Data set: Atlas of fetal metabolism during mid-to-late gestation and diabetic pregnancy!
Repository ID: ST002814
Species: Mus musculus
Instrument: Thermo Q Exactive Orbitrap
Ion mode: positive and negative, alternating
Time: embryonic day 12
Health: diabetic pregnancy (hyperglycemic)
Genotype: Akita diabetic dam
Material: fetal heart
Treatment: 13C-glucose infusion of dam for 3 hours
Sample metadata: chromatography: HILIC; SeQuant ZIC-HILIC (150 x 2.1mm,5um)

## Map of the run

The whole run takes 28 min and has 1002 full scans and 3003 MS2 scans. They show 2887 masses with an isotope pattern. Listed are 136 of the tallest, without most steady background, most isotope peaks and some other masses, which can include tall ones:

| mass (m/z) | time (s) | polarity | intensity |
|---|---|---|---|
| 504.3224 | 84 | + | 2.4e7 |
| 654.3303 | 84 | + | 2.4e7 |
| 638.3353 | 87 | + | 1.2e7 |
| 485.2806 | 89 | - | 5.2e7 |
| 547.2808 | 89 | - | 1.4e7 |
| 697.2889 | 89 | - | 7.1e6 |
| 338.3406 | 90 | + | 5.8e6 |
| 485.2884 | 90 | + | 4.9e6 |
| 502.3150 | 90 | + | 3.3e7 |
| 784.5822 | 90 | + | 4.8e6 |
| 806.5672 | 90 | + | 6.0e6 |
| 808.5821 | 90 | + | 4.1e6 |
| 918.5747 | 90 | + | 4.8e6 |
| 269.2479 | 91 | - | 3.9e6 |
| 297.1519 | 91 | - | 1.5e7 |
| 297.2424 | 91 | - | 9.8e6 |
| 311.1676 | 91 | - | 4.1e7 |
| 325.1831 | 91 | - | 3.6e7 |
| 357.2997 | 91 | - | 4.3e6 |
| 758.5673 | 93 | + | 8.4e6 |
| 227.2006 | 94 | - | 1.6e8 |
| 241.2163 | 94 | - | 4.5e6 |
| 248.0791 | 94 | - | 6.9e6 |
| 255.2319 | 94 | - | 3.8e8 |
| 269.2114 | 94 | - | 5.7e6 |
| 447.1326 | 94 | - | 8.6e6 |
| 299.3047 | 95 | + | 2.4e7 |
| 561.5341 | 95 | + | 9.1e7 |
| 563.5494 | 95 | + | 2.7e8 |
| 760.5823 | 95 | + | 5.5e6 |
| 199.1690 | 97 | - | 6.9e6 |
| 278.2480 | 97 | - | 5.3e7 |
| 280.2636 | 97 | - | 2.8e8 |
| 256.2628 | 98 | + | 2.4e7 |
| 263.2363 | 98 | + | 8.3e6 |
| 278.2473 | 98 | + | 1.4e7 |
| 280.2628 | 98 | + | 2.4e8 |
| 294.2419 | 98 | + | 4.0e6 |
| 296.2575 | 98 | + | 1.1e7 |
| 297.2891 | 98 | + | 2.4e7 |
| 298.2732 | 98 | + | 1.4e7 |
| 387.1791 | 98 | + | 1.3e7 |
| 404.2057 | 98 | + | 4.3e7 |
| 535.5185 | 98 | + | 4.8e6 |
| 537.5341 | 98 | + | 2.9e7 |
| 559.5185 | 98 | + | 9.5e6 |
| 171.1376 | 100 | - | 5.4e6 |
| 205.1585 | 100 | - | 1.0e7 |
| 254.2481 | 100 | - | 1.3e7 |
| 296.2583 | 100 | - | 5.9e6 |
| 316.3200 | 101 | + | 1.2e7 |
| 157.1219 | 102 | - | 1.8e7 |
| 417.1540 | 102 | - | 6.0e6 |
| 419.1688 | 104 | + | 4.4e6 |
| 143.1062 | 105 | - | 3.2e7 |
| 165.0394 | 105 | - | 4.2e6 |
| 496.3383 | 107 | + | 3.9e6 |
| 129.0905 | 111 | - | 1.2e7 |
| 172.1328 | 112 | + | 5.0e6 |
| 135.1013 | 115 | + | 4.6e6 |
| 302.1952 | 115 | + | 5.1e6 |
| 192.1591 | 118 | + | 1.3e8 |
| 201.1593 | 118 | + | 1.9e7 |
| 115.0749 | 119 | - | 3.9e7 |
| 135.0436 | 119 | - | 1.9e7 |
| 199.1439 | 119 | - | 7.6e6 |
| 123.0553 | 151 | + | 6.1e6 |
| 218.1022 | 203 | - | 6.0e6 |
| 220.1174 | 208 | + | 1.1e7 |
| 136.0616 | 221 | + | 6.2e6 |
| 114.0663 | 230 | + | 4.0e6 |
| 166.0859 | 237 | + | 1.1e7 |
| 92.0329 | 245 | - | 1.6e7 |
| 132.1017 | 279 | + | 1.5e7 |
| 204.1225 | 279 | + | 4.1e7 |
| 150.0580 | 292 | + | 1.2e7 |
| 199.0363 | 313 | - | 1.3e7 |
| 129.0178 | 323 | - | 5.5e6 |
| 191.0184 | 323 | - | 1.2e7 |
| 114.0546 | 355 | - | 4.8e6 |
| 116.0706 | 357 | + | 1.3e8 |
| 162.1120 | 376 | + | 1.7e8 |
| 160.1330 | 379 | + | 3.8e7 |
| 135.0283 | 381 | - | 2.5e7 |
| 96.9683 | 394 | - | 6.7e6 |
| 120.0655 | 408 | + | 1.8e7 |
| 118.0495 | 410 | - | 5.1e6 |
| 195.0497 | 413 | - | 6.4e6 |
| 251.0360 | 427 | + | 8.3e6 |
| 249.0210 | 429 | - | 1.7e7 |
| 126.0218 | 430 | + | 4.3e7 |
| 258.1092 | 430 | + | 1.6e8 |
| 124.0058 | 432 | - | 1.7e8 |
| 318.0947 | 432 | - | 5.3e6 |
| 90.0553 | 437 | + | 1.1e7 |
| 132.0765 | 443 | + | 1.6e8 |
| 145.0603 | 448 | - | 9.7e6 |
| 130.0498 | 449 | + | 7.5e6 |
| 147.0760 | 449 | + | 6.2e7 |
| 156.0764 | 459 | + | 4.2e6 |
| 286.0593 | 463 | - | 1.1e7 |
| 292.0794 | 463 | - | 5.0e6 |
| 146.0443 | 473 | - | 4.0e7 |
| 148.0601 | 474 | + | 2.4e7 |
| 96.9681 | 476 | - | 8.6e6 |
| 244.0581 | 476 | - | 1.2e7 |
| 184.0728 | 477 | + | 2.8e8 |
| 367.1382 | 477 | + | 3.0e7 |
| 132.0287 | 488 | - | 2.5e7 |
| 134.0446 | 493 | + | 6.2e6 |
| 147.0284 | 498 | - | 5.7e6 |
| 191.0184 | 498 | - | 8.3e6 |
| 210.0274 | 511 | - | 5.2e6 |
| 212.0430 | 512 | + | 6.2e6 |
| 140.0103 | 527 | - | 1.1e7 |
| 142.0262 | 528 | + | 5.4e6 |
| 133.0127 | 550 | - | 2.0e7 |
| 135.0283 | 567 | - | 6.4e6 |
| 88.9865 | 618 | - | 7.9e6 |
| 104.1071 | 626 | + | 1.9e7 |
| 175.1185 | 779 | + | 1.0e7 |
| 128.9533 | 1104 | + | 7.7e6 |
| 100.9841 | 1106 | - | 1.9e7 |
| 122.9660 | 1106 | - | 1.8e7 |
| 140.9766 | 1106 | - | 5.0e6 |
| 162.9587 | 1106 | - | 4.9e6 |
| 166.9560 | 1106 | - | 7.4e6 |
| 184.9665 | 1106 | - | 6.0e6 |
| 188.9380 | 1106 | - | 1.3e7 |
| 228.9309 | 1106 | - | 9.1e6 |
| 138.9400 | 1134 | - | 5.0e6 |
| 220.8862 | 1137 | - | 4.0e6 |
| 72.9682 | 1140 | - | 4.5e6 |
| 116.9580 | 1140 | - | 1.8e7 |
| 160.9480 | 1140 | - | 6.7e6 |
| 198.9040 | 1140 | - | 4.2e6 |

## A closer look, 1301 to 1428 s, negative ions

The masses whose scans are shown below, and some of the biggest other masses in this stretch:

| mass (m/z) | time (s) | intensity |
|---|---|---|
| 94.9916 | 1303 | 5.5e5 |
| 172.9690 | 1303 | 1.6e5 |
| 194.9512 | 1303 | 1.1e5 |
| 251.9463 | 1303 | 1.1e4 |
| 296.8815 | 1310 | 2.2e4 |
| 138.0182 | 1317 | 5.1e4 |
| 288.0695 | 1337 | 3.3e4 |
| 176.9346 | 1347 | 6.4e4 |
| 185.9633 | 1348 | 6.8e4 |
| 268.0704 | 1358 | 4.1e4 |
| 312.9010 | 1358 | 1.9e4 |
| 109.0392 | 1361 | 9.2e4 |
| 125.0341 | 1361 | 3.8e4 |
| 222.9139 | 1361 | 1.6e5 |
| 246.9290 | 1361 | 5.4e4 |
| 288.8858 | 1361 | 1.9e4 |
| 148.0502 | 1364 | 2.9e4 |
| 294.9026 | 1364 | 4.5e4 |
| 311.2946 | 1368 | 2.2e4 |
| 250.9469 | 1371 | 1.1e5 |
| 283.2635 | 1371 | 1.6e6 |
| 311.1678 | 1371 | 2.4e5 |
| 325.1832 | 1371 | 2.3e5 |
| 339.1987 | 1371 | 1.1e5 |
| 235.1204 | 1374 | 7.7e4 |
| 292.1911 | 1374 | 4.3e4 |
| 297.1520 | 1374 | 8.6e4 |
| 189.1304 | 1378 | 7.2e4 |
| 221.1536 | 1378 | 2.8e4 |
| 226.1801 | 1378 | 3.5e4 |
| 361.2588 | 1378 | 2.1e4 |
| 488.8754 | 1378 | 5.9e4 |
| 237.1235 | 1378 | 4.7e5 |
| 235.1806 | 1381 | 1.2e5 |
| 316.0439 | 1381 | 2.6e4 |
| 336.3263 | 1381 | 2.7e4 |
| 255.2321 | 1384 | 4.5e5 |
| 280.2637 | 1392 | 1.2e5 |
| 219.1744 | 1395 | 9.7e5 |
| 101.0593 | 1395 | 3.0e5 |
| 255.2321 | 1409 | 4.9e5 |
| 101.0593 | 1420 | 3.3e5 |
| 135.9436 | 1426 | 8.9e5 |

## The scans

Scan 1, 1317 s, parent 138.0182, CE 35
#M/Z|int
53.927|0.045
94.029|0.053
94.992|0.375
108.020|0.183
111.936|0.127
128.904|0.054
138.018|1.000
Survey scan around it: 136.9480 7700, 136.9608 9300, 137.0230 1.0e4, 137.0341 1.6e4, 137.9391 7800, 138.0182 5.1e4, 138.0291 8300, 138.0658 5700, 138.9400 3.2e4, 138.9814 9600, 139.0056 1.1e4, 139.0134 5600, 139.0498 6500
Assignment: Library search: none. Formula: undetermined. Precursor loses CO2 to 94.029. Low-mass fragments fit 108.020 C4H2N3O-.

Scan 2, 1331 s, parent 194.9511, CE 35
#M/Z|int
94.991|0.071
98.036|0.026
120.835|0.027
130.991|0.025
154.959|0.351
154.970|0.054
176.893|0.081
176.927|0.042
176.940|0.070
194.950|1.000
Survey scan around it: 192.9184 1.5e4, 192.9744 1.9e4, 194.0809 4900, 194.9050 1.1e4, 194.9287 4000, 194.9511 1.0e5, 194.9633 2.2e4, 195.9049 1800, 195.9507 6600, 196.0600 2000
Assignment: Likely inorganic or metal-containing ion.

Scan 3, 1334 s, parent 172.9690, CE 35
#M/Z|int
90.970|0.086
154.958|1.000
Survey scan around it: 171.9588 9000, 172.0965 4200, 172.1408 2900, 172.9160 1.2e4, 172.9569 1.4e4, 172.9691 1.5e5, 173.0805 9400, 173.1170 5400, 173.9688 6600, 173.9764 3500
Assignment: Likely inorganic or metal-containing ion.

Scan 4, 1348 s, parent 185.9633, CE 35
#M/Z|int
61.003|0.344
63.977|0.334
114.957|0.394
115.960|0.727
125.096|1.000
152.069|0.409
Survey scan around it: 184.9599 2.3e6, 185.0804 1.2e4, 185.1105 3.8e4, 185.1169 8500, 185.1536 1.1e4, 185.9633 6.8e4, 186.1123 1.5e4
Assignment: Likely inorganic or metal-containing ion. This scan alone may not settle the call.

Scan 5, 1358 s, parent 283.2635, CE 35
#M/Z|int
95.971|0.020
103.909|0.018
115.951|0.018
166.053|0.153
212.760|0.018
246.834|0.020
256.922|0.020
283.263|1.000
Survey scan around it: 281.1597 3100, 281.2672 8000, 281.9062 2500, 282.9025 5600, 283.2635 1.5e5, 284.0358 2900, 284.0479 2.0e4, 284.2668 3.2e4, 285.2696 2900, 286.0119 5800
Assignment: Tentative composition C18H35O2-.

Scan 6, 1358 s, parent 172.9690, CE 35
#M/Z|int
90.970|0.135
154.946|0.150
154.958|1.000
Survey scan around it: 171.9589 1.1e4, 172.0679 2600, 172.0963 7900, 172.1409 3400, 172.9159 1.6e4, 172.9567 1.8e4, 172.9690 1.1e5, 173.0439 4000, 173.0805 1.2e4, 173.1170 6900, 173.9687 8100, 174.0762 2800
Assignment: Likely inorganic or metal-containing ion.

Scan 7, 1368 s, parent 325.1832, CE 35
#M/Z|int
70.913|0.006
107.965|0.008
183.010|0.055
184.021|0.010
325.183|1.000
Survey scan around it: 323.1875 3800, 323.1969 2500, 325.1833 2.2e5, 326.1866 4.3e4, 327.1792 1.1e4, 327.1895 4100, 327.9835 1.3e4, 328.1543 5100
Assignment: Tentative composition C18H29O3S-.

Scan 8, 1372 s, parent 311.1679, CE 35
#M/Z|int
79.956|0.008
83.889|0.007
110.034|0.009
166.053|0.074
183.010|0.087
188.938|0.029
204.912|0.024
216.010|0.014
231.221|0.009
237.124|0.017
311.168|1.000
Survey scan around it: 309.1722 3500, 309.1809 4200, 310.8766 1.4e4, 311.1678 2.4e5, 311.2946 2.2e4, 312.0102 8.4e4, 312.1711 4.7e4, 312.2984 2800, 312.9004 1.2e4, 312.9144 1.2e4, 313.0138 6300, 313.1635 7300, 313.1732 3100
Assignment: Tentative composition C17H27O3S-.

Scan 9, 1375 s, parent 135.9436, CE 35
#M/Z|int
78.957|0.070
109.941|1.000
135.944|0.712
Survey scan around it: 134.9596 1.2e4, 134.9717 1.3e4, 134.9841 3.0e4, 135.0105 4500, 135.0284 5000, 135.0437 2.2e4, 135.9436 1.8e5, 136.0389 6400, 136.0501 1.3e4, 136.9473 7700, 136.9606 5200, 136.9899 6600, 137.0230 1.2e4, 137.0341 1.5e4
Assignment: Likely inorganic or metal-containing ion. This scan alone may not settle the call.

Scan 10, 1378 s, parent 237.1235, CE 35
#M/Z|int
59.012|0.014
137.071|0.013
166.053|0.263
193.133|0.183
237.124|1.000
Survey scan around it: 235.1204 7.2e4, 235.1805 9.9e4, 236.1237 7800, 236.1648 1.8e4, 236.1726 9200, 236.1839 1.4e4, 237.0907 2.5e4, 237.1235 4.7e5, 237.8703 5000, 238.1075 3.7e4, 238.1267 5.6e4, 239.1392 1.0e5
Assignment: Tentative composition C12H17N2O3-. This scan alone may not settle the call.

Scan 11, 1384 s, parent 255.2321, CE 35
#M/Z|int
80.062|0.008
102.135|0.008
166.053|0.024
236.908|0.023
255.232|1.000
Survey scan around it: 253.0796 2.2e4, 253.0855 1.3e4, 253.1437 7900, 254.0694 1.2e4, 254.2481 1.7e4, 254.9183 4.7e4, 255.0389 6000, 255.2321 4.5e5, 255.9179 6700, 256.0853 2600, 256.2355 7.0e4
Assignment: Composition C16H31O2-; not identified further.

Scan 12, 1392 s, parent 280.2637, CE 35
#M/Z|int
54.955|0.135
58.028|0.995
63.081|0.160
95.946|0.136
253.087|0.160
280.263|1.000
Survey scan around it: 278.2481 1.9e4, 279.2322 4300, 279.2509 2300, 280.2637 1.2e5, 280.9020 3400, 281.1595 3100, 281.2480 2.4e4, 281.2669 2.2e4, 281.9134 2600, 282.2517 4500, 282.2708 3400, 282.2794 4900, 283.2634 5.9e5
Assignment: Tentative composition C18H34NO-.

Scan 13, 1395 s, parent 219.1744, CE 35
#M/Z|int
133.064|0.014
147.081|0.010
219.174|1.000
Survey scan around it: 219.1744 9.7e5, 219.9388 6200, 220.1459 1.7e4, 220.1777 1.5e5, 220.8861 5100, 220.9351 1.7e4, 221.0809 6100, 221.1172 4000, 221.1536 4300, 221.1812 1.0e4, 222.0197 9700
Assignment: Tentative composition C15H23O-.

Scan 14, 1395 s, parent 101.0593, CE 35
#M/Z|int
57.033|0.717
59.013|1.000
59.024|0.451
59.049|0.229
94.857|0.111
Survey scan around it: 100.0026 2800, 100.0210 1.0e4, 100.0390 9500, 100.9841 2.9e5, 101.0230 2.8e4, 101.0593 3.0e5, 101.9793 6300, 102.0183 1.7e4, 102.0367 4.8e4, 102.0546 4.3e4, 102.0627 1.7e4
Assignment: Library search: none. Formula: undetermined. Precursor loses C3H6 to 59.013. The spectrum may be mixed.

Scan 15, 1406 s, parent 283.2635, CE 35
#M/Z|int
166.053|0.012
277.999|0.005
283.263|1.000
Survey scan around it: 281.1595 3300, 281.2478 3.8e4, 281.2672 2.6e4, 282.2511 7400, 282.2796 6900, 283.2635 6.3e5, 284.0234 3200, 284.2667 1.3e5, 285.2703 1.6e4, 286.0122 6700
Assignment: Composition C18H35O2-; not identified further. This scan alone may not settle the call.

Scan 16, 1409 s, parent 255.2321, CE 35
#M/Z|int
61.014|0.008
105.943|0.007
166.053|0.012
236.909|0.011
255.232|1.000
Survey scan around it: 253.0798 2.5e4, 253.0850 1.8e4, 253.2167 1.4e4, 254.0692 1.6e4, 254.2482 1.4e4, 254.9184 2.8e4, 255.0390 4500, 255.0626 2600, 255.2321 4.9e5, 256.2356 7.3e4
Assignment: Composition C16H31O2-; not identified further.

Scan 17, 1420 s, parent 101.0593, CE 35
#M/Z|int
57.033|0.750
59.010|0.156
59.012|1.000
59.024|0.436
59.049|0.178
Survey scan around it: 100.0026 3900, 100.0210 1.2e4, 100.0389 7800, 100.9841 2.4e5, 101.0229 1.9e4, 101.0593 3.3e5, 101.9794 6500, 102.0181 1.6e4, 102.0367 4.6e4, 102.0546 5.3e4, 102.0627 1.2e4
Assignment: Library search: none. Formula: undetermined. Precursor loses C2H2O to 59.049, C3H6 to 59.012.

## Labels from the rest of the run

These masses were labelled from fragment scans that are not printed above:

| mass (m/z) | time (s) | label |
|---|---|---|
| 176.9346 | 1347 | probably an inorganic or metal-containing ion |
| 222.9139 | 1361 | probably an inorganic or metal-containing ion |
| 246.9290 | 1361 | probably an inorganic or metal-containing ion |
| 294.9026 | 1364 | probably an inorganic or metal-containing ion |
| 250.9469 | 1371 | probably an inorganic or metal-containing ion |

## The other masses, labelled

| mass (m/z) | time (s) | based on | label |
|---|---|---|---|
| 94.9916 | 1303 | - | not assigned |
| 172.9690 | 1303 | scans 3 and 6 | probably an inorganic or metal-containing ion |
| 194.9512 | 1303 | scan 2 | probably an inorganic or metal-containing ion |
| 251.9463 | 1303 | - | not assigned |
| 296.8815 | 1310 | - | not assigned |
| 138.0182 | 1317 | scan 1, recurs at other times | not assigned (perhaps background, or a peak's tail) |
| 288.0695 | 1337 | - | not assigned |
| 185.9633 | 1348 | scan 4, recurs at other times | probably an inorganic or metal-containing ion (perhaps background, or a peak's tail) |
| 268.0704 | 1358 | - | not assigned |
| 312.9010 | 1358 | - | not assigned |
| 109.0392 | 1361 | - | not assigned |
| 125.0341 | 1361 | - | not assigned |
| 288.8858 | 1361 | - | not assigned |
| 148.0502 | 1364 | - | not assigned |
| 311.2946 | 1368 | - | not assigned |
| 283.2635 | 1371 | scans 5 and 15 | tentatively C18H35O2- |
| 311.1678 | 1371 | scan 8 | tentatively C17H27O3S- |
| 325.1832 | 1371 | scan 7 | tentatively C18H29O3S- |
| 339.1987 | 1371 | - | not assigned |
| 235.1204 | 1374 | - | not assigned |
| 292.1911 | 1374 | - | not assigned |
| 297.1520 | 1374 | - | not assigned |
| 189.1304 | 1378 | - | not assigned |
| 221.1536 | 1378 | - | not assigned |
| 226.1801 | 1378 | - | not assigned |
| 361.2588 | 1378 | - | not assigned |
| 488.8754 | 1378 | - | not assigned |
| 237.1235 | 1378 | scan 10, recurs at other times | tentatively C12H17N2O3- (perhaps background, or a peak's tail) |
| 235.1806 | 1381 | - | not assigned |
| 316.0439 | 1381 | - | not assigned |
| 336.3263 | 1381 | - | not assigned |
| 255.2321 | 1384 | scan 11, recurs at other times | probably C16H31O2- (perhaps background, or a peak's tail) |
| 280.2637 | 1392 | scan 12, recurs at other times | tentatively C18H34NO- (perhaps background, or a peak's tail) |
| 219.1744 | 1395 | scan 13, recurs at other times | tentatively C15H23O- (perhaps background, or a peak's tail) |
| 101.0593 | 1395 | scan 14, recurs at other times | not assigned (perhaps background, or a peak's tail) |
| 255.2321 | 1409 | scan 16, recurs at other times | probably C16H31O2- (perhaps background, or a peak's tail) |
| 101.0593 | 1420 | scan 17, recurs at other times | not assigned (perhaps background, or a peak's tail) |
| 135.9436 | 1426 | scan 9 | probably an inorganic or metal-containing ion |